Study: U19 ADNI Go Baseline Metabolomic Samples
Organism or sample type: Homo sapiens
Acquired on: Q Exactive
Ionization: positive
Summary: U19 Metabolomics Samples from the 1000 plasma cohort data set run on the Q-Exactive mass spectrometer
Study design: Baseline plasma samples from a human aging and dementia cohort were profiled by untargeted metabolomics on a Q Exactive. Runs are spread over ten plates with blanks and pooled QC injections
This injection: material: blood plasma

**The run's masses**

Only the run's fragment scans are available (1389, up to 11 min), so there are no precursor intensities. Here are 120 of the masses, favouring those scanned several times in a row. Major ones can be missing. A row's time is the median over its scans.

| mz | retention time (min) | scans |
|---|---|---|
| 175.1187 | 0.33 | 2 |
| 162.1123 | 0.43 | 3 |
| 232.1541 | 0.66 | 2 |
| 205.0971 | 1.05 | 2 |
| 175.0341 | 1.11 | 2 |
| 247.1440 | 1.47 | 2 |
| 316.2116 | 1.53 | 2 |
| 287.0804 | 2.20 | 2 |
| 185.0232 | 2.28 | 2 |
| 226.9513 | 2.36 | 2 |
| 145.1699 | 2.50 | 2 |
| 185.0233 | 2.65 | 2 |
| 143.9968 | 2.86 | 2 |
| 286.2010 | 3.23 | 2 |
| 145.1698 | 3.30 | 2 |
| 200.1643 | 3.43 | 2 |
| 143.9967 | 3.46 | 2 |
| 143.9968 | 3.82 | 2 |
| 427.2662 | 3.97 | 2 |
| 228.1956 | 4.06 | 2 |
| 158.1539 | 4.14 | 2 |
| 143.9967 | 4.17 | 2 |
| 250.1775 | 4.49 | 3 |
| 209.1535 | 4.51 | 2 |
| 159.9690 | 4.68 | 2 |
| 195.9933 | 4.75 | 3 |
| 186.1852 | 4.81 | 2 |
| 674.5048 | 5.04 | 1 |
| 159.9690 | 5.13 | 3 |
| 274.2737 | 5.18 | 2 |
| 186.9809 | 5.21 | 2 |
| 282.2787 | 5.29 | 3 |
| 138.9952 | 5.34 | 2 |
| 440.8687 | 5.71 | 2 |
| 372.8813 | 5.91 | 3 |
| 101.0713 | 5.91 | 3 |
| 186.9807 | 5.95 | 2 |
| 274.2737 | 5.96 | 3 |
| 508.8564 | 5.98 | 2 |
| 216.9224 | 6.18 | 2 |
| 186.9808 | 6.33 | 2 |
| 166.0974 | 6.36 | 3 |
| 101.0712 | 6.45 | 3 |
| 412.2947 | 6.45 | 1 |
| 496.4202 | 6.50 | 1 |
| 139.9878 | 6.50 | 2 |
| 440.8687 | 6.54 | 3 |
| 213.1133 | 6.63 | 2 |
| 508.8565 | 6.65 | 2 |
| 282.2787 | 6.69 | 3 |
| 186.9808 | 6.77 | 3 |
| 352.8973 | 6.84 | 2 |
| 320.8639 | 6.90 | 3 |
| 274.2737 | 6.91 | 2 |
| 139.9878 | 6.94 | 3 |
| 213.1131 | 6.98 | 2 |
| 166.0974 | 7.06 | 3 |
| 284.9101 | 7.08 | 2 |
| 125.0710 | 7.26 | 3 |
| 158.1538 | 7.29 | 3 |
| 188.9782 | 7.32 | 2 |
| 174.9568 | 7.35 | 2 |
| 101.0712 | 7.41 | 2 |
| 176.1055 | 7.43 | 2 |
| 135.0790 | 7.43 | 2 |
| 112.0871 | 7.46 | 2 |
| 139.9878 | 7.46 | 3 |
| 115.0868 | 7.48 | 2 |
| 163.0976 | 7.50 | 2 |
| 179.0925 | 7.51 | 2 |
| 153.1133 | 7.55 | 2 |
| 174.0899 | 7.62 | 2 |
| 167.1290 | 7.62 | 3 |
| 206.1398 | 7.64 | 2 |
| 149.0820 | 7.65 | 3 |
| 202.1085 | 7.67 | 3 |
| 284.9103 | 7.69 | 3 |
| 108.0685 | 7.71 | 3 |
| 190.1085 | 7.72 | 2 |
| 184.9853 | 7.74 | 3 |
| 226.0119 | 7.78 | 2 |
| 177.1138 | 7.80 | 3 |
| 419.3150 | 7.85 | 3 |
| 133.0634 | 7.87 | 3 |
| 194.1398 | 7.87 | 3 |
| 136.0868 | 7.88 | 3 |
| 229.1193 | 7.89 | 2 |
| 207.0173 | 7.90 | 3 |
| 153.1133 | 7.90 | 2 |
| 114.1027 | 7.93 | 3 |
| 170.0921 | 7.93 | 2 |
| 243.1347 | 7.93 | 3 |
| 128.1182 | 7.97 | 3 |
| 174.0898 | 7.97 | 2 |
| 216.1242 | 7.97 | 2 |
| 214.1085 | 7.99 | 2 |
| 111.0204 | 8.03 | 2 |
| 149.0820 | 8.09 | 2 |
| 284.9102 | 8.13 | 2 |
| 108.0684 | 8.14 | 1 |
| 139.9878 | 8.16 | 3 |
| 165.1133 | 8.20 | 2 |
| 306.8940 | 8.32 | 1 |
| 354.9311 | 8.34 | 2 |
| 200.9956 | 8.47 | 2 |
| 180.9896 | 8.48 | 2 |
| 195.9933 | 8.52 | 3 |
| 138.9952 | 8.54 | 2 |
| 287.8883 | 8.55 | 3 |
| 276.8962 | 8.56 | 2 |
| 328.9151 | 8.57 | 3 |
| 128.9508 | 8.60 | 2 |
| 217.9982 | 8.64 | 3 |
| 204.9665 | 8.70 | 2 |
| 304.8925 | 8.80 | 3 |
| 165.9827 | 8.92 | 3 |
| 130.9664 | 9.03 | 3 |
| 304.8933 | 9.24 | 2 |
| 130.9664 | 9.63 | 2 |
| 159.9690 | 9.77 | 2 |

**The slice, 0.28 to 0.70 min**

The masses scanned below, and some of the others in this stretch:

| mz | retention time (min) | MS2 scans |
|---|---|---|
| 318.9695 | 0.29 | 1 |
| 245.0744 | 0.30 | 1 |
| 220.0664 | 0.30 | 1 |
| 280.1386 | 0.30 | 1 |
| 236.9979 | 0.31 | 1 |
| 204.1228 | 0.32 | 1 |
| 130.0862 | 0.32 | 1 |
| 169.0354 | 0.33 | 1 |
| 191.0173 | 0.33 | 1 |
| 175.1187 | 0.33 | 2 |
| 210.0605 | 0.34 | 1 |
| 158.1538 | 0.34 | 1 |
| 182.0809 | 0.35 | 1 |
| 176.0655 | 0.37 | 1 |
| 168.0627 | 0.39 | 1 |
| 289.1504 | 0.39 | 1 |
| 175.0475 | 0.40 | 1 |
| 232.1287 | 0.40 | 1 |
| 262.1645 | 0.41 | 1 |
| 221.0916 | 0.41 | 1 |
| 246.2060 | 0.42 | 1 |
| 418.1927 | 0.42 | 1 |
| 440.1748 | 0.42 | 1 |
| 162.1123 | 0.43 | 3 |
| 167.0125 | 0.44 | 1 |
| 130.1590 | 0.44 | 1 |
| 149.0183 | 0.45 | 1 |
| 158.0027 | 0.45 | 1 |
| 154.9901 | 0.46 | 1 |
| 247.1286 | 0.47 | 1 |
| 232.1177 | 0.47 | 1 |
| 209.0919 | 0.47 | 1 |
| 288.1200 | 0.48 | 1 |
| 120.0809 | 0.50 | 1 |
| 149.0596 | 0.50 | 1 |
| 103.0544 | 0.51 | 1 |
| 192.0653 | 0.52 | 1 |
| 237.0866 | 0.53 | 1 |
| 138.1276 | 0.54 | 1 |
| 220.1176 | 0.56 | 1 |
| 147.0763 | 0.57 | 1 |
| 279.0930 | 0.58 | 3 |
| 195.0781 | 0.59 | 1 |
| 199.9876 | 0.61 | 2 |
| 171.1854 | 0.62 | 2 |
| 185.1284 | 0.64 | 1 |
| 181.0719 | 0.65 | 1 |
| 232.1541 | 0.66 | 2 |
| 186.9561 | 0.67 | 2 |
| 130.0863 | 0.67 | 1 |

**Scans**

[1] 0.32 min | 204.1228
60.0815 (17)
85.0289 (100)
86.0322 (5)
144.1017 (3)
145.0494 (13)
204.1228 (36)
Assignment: [M]+ of Acetylcarnitine (C9H18NO4); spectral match. CC(=O)OC(CC(=O)O)C[N+](C)(C)C. Belongs to Fatty Acyls.
Peaks: m/z 60.0815 C3H10N+ protonated trimethylamine; m/z 85.0289 C4H5O2+ acylcarnitine marker; m/z 144.1017 C7H14NO2+ loss of C2H4O2; m/z 145.0494 C6H9O4+ (piece *CC(CC(=O)O)OC(C)=O); m/z 204.1228 C9H18NO4+ precursor

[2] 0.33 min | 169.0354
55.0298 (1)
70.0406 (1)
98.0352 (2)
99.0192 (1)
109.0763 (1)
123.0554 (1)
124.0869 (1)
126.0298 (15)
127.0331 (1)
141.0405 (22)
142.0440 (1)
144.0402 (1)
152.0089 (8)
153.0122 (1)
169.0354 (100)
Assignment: [M+H]+, C5H4N4O3, O=c1[nH]c(=O)c2[nH]c(=O)[nH]c2[nH]1, Uric acid [level 2]. (Organoheterocyclic compounds / Imidazopyrimidines).
Peaks: m/z 98.0352 C3H4N3O+ loss of C2HNO2; m/z 99.0192 C3H3N2O2+ loss of C2H2N2O; m/z 126.0298 C4H4N3O2+ loss of HNCO; m/z 141.0405 C4H5N4O2+ loss of CO; m/z 169.0354 C5H5N4O3+ precursor

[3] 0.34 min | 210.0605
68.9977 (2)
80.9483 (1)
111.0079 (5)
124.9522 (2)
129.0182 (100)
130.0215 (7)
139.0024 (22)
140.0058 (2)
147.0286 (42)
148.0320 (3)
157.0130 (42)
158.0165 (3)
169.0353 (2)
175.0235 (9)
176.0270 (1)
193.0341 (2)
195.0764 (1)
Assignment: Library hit: Citric acid; C6H8O7; [M+NH4]+; O=C(O)CC(O)(CC(=O)O)C(=O)O. Compound class: Organic acids and derivatives / Carboxylic acids and derivatives.
Peaks: m/z 68.9977 C3HO2+; m/z 111.0079 C5H3O3+; m/z 129.0182 C5H5O4+; m/z 147.0286 C5H7O5+ loss of CH5NO2; m/z 157.0130 C6H5O5+ loss of 2 H2O + NH3; m/z 175.0235 C6H7O6+ loss of H2O + NH3; m/z 193.0341 C6H9O7+ loss of NH3

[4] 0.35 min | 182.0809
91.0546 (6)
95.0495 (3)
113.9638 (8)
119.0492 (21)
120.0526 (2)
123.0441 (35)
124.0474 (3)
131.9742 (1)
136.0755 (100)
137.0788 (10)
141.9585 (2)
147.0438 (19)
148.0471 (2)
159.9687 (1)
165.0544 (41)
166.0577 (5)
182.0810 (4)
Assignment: Level 2: Tyrosine | C9H11NO3 | [M+H]+ | NC(Cc1ccc(O)cc1)C(=O)O. Belongs to Organic acids and derivatives > Carboxylic acids and derivatives.
Peaks: m/z 91.0546 C7H7+ loss of C2H5NO3; m/z 95.0495 C6H7O+ loss of C3H5NO2; m/z 119.0492 C8H7O+ loss of CH5NO2; m/z 123.0441 C7H7O2+ loss of C2H5NO; m/z 136.0755 C8H10NO+ loss of CH2O2; m/z 147.0438 C9H7O2+ loss of H2O + NH3; m/z 165.0544 C9H9O3+ loss of NH3; m/z 182.0810 C9H12NO3+ precursor

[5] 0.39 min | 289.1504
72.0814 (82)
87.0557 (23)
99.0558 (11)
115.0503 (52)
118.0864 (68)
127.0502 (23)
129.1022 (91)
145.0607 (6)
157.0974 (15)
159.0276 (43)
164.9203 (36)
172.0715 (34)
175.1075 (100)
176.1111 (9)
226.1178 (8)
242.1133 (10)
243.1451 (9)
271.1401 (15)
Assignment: Ion C11H21N4O5+, likely [M+H]+ of C11H20N4O5; structure open. Estimated probability 0.99. Class: Polypeptides.
Structure candidates for C11H20N4O5 [M+H]+, most likely first: CC(C)C(NC(=O)CNC(=O)CNC(=O)CN)C(=O)O (in silico) 22%; none of these 78%
Peaks: m/z 72.0814 C4H10N+; m/z 87.0557 C3H7N2O+; m/z 99.0558 C4H7N2O+; m/z 115.0503 C4H7N2O2+; m/z 118.0864 C5H12NO2+; m/z 127.0502 C5H7N2O2+; m/z 129.1022 C6H13N2O+; m/z 145.0607 C5H9N2O3+; m/z 157.0974 C7H13N2O2+; m/z 159.0276 C4H5N3O4+•; m/z 172.0715 C6H10N3O3+; m/z 175.1075 C7H15N2O3+; m/z 242.1133 C10H16N3O4+ loss of CH5NO; m/z 243.1451 C10H19N4O3+ loss of CH2O2; m/z 271.1401 C11H19N4O4+ loss of H2O

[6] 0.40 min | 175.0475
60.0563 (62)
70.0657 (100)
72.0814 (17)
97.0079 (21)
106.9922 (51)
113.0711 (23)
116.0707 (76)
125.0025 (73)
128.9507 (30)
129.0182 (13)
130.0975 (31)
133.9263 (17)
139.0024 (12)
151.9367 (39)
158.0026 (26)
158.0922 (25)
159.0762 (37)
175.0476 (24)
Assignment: Tentative composition C7H8N2NaO2+. Another ion of the same compound would help confirm this. Much of the strong signal is not assigned to this ion.

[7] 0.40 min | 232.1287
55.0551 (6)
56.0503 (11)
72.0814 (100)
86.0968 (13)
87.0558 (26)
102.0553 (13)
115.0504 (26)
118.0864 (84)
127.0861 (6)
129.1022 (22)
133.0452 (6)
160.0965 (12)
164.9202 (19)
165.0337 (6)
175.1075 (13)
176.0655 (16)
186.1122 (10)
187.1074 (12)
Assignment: [M+H]+ of C9H17N3O4; a weak lead is Gly-Gly-Val, CC(C)C(NC(=O)CNC(=O)CN)C(=O)O or something close to it. Estimated probability 0.63. Class: Carboxylic acids and derivatives.
Peaks: m/z 55.0551 C4H7+; m/z 56.0503 C3H6N+; m/z 72.0814 C4H10N+; m/z 86.0968 C5H12N+; m/z 87.0558 C3H7N2O+; m/z 102.0553 C4H8NO2+; m/z 115.0504 C4H7N2O2+; m/z 118.0864 C5H12NO2+; m/z 127.0861 C6H11N2O+; m/z 129.1022 C6H13N2O+; m/z 160.0965 C7H14NO3+ loss of C2H4N2O; m/z 175.1075 C7H15N2O3+ loss of C2H3NO; m/z 187.1074 C8H15N2O3+ loss of CH3NO

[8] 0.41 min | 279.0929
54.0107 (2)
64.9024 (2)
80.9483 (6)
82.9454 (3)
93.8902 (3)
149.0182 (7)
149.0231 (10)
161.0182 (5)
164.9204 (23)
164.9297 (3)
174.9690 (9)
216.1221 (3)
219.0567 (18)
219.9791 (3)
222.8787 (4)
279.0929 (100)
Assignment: Tentative composition C18H16OP+. A better scan would help confirm this.

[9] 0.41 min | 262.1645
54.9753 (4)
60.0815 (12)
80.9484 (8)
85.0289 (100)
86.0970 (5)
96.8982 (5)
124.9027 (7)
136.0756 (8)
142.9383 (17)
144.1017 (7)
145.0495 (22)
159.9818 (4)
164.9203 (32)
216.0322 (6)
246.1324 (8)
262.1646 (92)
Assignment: Fragments are those of a acylcarnitine. Mass fits CAR 5:0;O, C12H23NO5, as [M+H]+.
Peaks: m/z 60.0815 C3H10N+; m/z 85.0289 C4H5O2+; m/z 86.0970 C5H12N+; m/z 136.0756 C8H10NO+; m/z 144.1017 C7H14NO2+; m/z 145.0495 C6H9O4+; m/z 262.1646 C12H24NO5+ precursor

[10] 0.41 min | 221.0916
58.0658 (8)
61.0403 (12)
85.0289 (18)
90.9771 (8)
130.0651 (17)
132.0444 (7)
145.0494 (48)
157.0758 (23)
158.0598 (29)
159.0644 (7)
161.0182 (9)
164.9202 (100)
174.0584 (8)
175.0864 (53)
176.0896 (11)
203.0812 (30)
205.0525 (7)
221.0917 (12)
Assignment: Ion C11H13N2O3+, likely [M+H]+ of C11H12N2O3; structure open. Estimated probability 0.96.
Structure candidates for C11H12N2O3 [M+H]+, most likely first: Oxindolylalanine, NC(CC1C(=O)Nc2ccccc21)C(=O)O 27%; 2-amino-3-(3-hydroxyindol-3-yl)propanoic acid, NC(CC1(O)C=Nc2ccccc21)C(=O)O 6%; O=CC1CC2(O)c3ccccc3NC2(O)N1 5%; O=C(O)C1CC2(O)c3ccccc3NC2N1 4%; none of these 58%
Peaks: m/z 58.0658 C3H8N+; m/z 85.0289 C4H5O2+; m/z 130.0651 C9H8N+ loss of C2H5NO3; m/z 132.0444 C8H6NO+ loss of C3H7NO2; m/z 157.0758 C10H9N2+ loss of CH2O2 + H2O; m/z 158.0598 C10H8NO+ loss of CH5NO2; m/z 175.0864 C10H11N2O+ loss of CH2O2; m/z 203.0812 C11H11N2O2+ loss of H2O; m/z 221.0917 C11H13N2O3+ precursor

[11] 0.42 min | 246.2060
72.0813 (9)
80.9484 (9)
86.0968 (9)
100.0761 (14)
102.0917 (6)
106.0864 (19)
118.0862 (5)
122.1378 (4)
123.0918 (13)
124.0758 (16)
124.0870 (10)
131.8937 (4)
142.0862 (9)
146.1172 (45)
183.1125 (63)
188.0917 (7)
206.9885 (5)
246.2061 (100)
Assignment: Tentative composition C13H28NO3+. Estimated probability 0.66.
Peaks: m/z 72.0813 C4H10N+; m/z 86.0968 C5H12N+; m/z 100.0761 C5H10NO+; m/z 102.0917 C5H12NO+; m/z 106.0864 C4H12NO2+; m/z 118.0862 C5H12NO2+; m/z 124.0758 C7H10NO+; m/z 146.1172 C7H16NO2+; m/z 246.2061 C13H28NO3+ precursor

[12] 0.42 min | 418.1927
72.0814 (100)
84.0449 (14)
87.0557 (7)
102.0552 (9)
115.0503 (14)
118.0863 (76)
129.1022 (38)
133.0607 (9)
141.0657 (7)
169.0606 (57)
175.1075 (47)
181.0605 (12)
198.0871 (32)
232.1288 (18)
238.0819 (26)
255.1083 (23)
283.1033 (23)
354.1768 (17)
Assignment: Ion C16H28N5O8+, likely [M+H]+ of C16H27N5O8; structure open. Estimated probability 1.00. Class: Polypeptides.
Structure candidates for C16H27N5O8 [M+H]+, most likely first: CC(C)C(NC(=O)CNC(=O)CNC(=O)CNC(=O)C(N)CCC(=O)O)C(=O)O (in silico) 21%; none of these 79%
Peaks: m/z 72.0814 C4H10N+; m/z 84.0449 C4H6NO+; m/z 87.0557 C3H7N2O+; m/z 102.0552 C4H8NO2+; m/z 115.0503 C4H7N2O2+; m/z 118.0863 C5H12NO2+; m/z 129.1022 C6H13N2O+; m/z 133.0607 C4H9N2O3+; m/z 141.0657 C6H9N2O2+; m/z 169.0606 C7H9N2O3+; m/z 175.1075 C7H15N2O3+; m/z 181.0605 C8H9N2O3+; m/z 198.0871 C8H12N3O3+; m/z 232.1288 C9H18N3O4+; m/z 238.0819 C10H12N3O4+; m/z 283.1033 C11H15N4O5+; m/z 354.1768 C15H24N5O5+ loss of CH2O2 + H2O

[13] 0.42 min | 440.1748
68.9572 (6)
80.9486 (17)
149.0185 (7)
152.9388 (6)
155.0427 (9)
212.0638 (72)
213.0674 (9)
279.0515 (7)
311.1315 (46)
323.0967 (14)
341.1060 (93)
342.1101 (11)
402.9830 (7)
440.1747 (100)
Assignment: Elutes with scan 12, and the two masses fit one molecule, C16H27N5O8, as [M+H]+ there and [M+Na]+ here. That would make the ion C16H27N5NaO8+.

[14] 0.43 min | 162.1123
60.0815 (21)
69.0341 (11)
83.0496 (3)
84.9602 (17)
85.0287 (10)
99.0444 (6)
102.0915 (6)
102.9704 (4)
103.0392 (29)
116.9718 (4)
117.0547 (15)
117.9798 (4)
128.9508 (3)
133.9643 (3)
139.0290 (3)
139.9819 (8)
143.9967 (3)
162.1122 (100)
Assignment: The ion is C7H16NO3+. Estimated probability 0.97.
Peaks: m/z 60.0815 C3H10N+; m/z 69.0341 C4H5O+; m/z 83.0496 C5H7O+; m/z 85.0287 C4H5O2+; m/z 99.0444 C5H7O2+; m/z 102.0915 C5H12NO+ loss of C2H4O2; m/z 103.0392 C4H7O3+ loss of C3H9N; m/z 117.0547 C5H9O3+ loss of C2H7N; m/z 162.1122 C7H16NO3+ precursor

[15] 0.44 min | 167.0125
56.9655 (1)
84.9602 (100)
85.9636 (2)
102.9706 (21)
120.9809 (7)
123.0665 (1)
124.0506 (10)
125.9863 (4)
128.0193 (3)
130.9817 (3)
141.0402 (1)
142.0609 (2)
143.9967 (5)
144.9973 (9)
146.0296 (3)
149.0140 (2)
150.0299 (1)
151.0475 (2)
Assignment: Likely calcium adduct ion: CaC5H7N2O2+. A better scan would help confirm this. Estimated probability 0.87.

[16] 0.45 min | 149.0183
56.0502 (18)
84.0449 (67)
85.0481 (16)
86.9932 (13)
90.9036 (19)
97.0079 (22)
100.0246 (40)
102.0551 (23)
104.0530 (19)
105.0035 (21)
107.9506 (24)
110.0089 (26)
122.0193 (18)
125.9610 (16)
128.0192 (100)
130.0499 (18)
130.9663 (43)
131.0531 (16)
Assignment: Formula: undetermined. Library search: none.

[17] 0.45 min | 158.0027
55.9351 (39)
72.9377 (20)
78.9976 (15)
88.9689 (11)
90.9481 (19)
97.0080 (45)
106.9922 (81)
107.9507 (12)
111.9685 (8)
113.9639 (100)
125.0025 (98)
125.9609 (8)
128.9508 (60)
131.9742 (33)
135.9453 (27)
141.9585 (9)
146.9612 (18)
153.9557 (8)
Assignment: Likely inorganic or metal-containing ion. A better scan would help confirm this. Estimated probability 0.78.

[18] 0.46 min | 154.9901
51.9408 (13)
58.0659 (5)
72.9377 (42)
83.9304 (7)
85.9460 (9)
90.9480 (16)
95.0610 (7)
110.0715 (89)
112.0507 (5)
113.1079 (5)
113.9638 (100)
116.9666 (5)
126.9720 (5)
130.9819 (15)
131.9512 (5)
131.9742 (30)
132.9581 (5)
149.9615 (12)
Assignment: Likely inorganic or metal-containing ion. Estimated probability 0.80.

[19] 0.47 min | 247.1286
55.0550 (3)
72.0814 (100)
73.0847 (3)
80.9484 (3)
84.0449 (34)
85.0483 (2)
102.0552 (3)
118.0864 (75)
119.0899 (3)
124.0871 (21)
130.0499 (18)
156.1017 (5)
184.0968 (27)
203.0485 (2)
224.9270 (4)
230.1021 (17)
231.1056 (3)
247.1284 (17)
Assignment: Tentatively gamma-glutamylvaline, CC(C)C(NC(=O)CCC(N)C(=O)O)C(=O)O (C10H18N2O5, [M+H]+). Estimated probability 0.70. Class: Carboxylic acids and derivatives.
Structure candidates for C10H18N2O5 [M+H]+, most likely first: gamma-glutamylvaline, CC(C)C(NC(=O)CCC(N)C(=O)O)C(=O)O 70%; 2-amino-5-[[(1S)-1-carboxybutyl]amino]-5-oxopentanoic acid, CCCC(NC(=O)CCC(N)C(=O)O)C(=O)O 4%; none of these 26%
Peaks: m/z 72.0814 C4H10N+; m/z 84.0449 C4H6NO+; m/z 118.0864 C5H12NO2+; m/z 130.0499 C5H8NO3+; m/z 156.1017 C8H14NO2+ loss of C2H5NO3; m/z 184.0968 C9H14NO3+ loss of CH5NO2; m/z 230.1021 C10H16NO5+ loss of NH3; m/z 247.1284 C10H19N2O5+ precursor

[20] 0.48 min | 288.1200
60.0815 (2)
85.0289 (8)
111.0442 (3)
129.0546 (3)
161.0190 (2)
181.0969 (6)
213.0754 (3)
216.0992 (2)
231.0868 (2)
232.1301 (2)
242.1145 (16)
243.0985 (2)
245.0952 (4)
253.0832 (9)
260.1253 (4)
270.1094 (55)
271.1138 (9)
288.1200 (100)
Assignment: Mass differences fit H2O to 270.1094, H2O + NH3 to 253.0832, CH2O2 to 242.1145. Low-mass fragments fit 129.0546 C6H9O3+, 111.0442 C6H7O2+, 85.0289 C4H5O2+. Formula candidates: C9H23NO7P+, score 0.32. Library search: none.

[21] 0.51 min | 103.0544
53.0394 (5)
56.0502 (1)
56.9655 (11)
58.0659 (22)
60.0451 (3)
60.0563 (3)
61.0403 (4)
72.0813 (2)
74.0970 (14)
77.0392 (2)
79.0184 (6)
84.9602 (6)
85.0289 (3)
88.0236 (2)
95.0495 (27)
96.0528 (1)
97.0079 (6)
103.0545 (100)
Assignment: Tentative composition C8H7+. This spectrum alone may not be enough to confirm it.

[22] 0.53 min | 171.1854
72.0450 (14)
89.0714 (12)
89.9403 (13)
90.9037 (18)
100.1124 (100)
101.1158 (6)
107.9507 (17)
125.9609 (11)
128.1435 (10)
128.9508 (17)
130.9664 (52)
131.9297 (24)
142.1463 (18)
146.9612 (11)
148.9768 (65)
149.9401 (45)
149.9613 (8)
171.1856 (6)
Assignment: Ion C10H23N2+, likely [M+H]+ of C10H22N2; structure open. Much of the strong signal is not assigned to this ion.

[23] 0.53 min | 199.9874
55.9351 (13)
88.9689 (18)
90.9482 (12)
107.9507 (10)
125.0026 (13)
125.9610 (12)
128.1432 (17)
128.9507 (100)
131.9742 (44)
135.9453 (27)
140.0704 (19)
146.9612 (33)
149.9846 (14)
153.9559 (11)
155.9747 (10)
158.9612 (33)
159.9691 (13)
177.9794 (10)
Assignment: Likely inorganic or metal-containing ion. Estimated probability 0.80.

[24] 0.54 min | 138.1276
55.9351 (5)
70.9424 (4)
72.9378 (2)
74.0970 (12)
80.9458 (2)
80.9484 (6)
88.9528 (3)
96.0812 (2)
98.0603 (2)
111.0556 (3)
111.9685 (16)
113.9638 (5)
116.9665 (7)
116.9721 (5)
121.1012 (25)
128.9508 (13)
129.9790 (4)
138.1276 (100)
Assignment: The ion is C9H16N+.

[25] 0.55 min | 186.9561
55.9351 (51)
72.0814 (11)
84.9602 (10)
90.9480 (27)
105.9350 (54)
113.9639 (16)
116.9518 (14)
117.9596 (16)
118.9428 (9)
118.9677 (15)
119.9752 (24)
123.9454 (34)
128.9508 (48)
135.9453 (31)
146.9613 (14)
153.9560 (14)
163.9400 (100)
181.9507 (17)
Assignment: Likely inorganic or metal-containing ion. Estimated probability 0.80.

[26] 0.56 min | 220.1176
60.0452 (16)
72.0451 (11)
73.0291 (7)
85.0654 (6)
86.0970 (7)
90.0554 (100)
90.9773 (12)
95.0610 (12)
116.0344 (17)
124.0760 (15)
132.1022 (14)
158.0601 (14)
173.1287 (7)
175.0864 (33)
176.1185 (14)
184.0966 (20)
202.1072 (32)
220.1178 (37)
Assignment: [M+H]+ of C9H17NO5, probably pantothenic acid, CC(C)(CO)C(O)C(=O)NCCC(=O)O. Estimated probability 0.85. Class: Organooxygen compounds.
Structure candidates for C9H17NO5 [M+H]+, most likely first: pantothenic acid, CC(C)(CO)C(O)C(=O)NCCC(=O)O 85%; none of these 15%
Peaks: m/z 60.0452 C2H6NO+; m/z 72.0451 C3H6NO+; m/z 73.0291 C3H5O2+; m/z 85.0654 C5H9O+; m/z 86.0970 C5H12N+; m/z 90.0554 C3H8NO2+; m/z 116.0344 C4H6NO3+ (piece *C(=O)NCCC(=O)O); m/z 124.0760 C7H10NO+; m/z 132.1022 C6H14NO2+ loss of C3H4O3; m/z 184.0966 C9H14NO3+ loss of 2 H2O; m/z 202.1072 C9H16NO4+ loss of H2O; m/z 220.1178 C9H18NO5+ precursor

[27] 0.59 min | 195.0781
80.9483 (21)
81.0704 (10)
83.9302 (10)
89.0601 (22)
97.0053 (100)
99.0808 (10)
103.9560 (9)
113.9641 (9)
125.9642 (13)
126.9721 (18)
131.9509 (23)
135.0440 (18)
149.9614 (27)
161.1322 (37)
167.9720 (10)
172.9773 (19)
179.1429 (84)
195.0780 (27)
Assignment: Low-mass fragments fit 99.0808 C6H11O+, 89.0601 C4H9O2+, 81.0704 C6H9+. Formula: undetermined. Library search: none.

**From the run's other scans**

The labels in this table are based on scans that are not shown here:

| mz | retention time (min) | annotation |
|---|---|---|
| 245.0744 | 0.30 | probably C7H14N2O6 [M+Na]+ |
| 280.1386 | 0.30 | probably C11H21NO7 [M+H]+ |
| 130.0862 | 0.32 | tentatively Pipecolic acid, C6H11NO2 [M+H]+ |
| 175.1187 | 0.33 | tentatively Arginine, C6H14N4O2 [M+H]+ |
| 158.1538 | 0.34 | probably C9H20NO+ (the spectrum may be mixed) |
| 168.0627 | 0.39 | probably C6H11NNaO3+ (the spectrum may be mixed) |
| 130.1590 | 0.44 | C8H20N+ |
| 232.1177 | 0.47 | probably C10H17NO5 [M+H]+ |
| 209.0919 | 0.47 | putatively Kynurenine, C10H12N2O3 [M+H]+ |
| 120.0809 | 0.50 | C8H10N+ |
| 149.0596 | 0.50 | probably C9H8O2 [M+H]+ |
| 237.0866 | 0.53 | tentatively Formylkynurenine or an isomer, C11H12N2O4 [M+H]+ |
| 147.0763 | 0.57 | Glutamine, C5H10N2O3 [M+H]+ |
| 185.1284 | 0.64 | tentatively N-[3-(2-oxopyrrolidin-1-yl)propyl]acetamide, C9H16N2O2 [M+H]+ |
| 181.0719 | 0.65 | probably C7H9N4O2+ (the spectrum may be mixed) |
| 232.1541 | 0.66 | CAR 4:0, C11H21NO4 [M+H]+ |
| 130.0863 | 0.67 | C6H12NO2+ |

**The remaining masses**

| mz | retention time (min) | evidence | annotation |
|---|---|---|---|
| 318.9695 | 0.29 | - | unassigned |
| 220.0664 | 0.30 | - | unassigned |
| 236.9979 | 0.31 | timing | probably [M+2Na-H]+ of the molecule that gives 210.0605 (putatively Citric acid) |
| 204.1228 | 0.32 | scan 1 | putatively Acetylcarnitine, C9H18NO4 [M]+ |
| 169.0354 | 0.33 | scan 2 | putatively Uric acid, C5H4N4O3 [M+H]+ |
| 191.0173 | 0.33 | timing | probably [M+Na]+ of the molecule that gives 169.0354 (putatively Uric acid) |
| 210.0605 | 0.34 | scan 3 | putatively Citric acid, C6H8O7 [M+NH4]+ |
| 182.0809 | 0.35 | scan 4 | putatively Tyrosine, C9H11NO3 [M+H]+ |
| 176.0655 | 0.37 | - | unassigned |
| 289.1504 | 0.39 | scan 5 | probably C11H20N4O5 [M+H]+ |
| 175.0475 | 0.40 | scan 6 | tentatively C7H8N2NaO2+ (the spectrum may be mixed) |
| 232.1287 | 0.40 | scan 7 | tentatively Gly-Gly-Val or an isomer, C9H17N3O4 [M+H]+ |
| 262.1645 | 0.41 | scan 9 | CAR 5:0;O, C12H23NO5 [M+H]+ |
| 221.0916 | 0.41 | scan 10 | probably C11H12N2O3 [M+H]+ |
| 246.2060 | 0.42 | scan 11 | tentatively C13H28NO3+ |
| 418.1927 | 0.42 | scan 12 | probably C16H27N5O8 [M+H]+ |
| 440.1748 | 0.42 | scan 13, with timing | probably [M+Na]+ of the molecule that gives 418.1927 (C16H27N5O8) |
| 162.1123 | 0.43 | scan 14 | C7H16NO3+ |
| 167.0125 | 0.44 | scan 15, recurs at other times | probably a calcium adduct ion (perhaps background, or a peak's tail) |
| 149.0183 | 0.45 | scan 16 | unassigned |
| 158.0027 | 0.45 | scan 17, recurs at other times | probably an inorganic or metal-containing ion (perhaps background, or a peak's tail) |
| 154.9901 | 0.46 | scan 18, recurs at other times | probably an inorganic or metal-containing ion (perhaps background, or a peak's tail) |
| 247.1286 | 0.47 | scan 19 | tentatively gamma-glutamylvaline, C10H18N2O5 [M+H]+ |
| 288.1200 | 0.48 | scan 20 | unassigned |
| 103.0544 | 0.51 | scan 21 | tentatively C8H7+ |
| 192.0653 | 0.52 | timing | probably [M+H-NH3]+ of the molecule that gives 209.0919 (putatively Kynurenine) |
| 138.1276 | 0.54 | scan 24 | probably C9H16N+ |
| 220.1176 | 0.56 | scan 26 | likely pantothenic acid, C9H17NO5 [M+H]+ |
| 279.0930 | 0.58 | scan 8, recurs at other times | tentatively C18H16OP+ (perhaps background, or a peak's tail) |
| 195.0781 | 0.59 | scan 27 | unassigned |
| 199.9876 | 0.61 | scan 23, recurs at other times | probably an inorganic or metal-containing ion (perhaps background, or a peak's tail) |
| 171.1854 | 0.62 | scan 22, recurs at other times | probably C10H22N2 [M+H]+ (the spectrum may be mixed) (perhaps background, or a peak's tail) |
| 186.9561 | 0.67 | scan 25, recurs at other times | probably an inorganic or metal-containing ion (perhaps background, or a peak's tail) |

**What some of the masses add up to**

- At 0.33 min, 2 masses probably come from one molecule, putatively Uric acid (C5H4N4O3): 169.0354 [M+H]+ and 191.0173 [M+Na]+.
- At 0.34 min, 2 masses probably come from one molecule, putatively Citric acid (C6H8O7): 210.0605 [M+NH4]+ and 236.9979 [M+2Na-H]+.
- At 0.42 min, 2 masses probably come from one molecule, C16H27N5O8: 418.1927 [M+H]+ and 440.1748 [M+Na]+.
- At 0.47 min, 2 masses probably come from one molecule, putatively Kynurenine (C10H12N2O3): 209.0919 [M+H]+ and 192.0653 [M+H-NH3]+.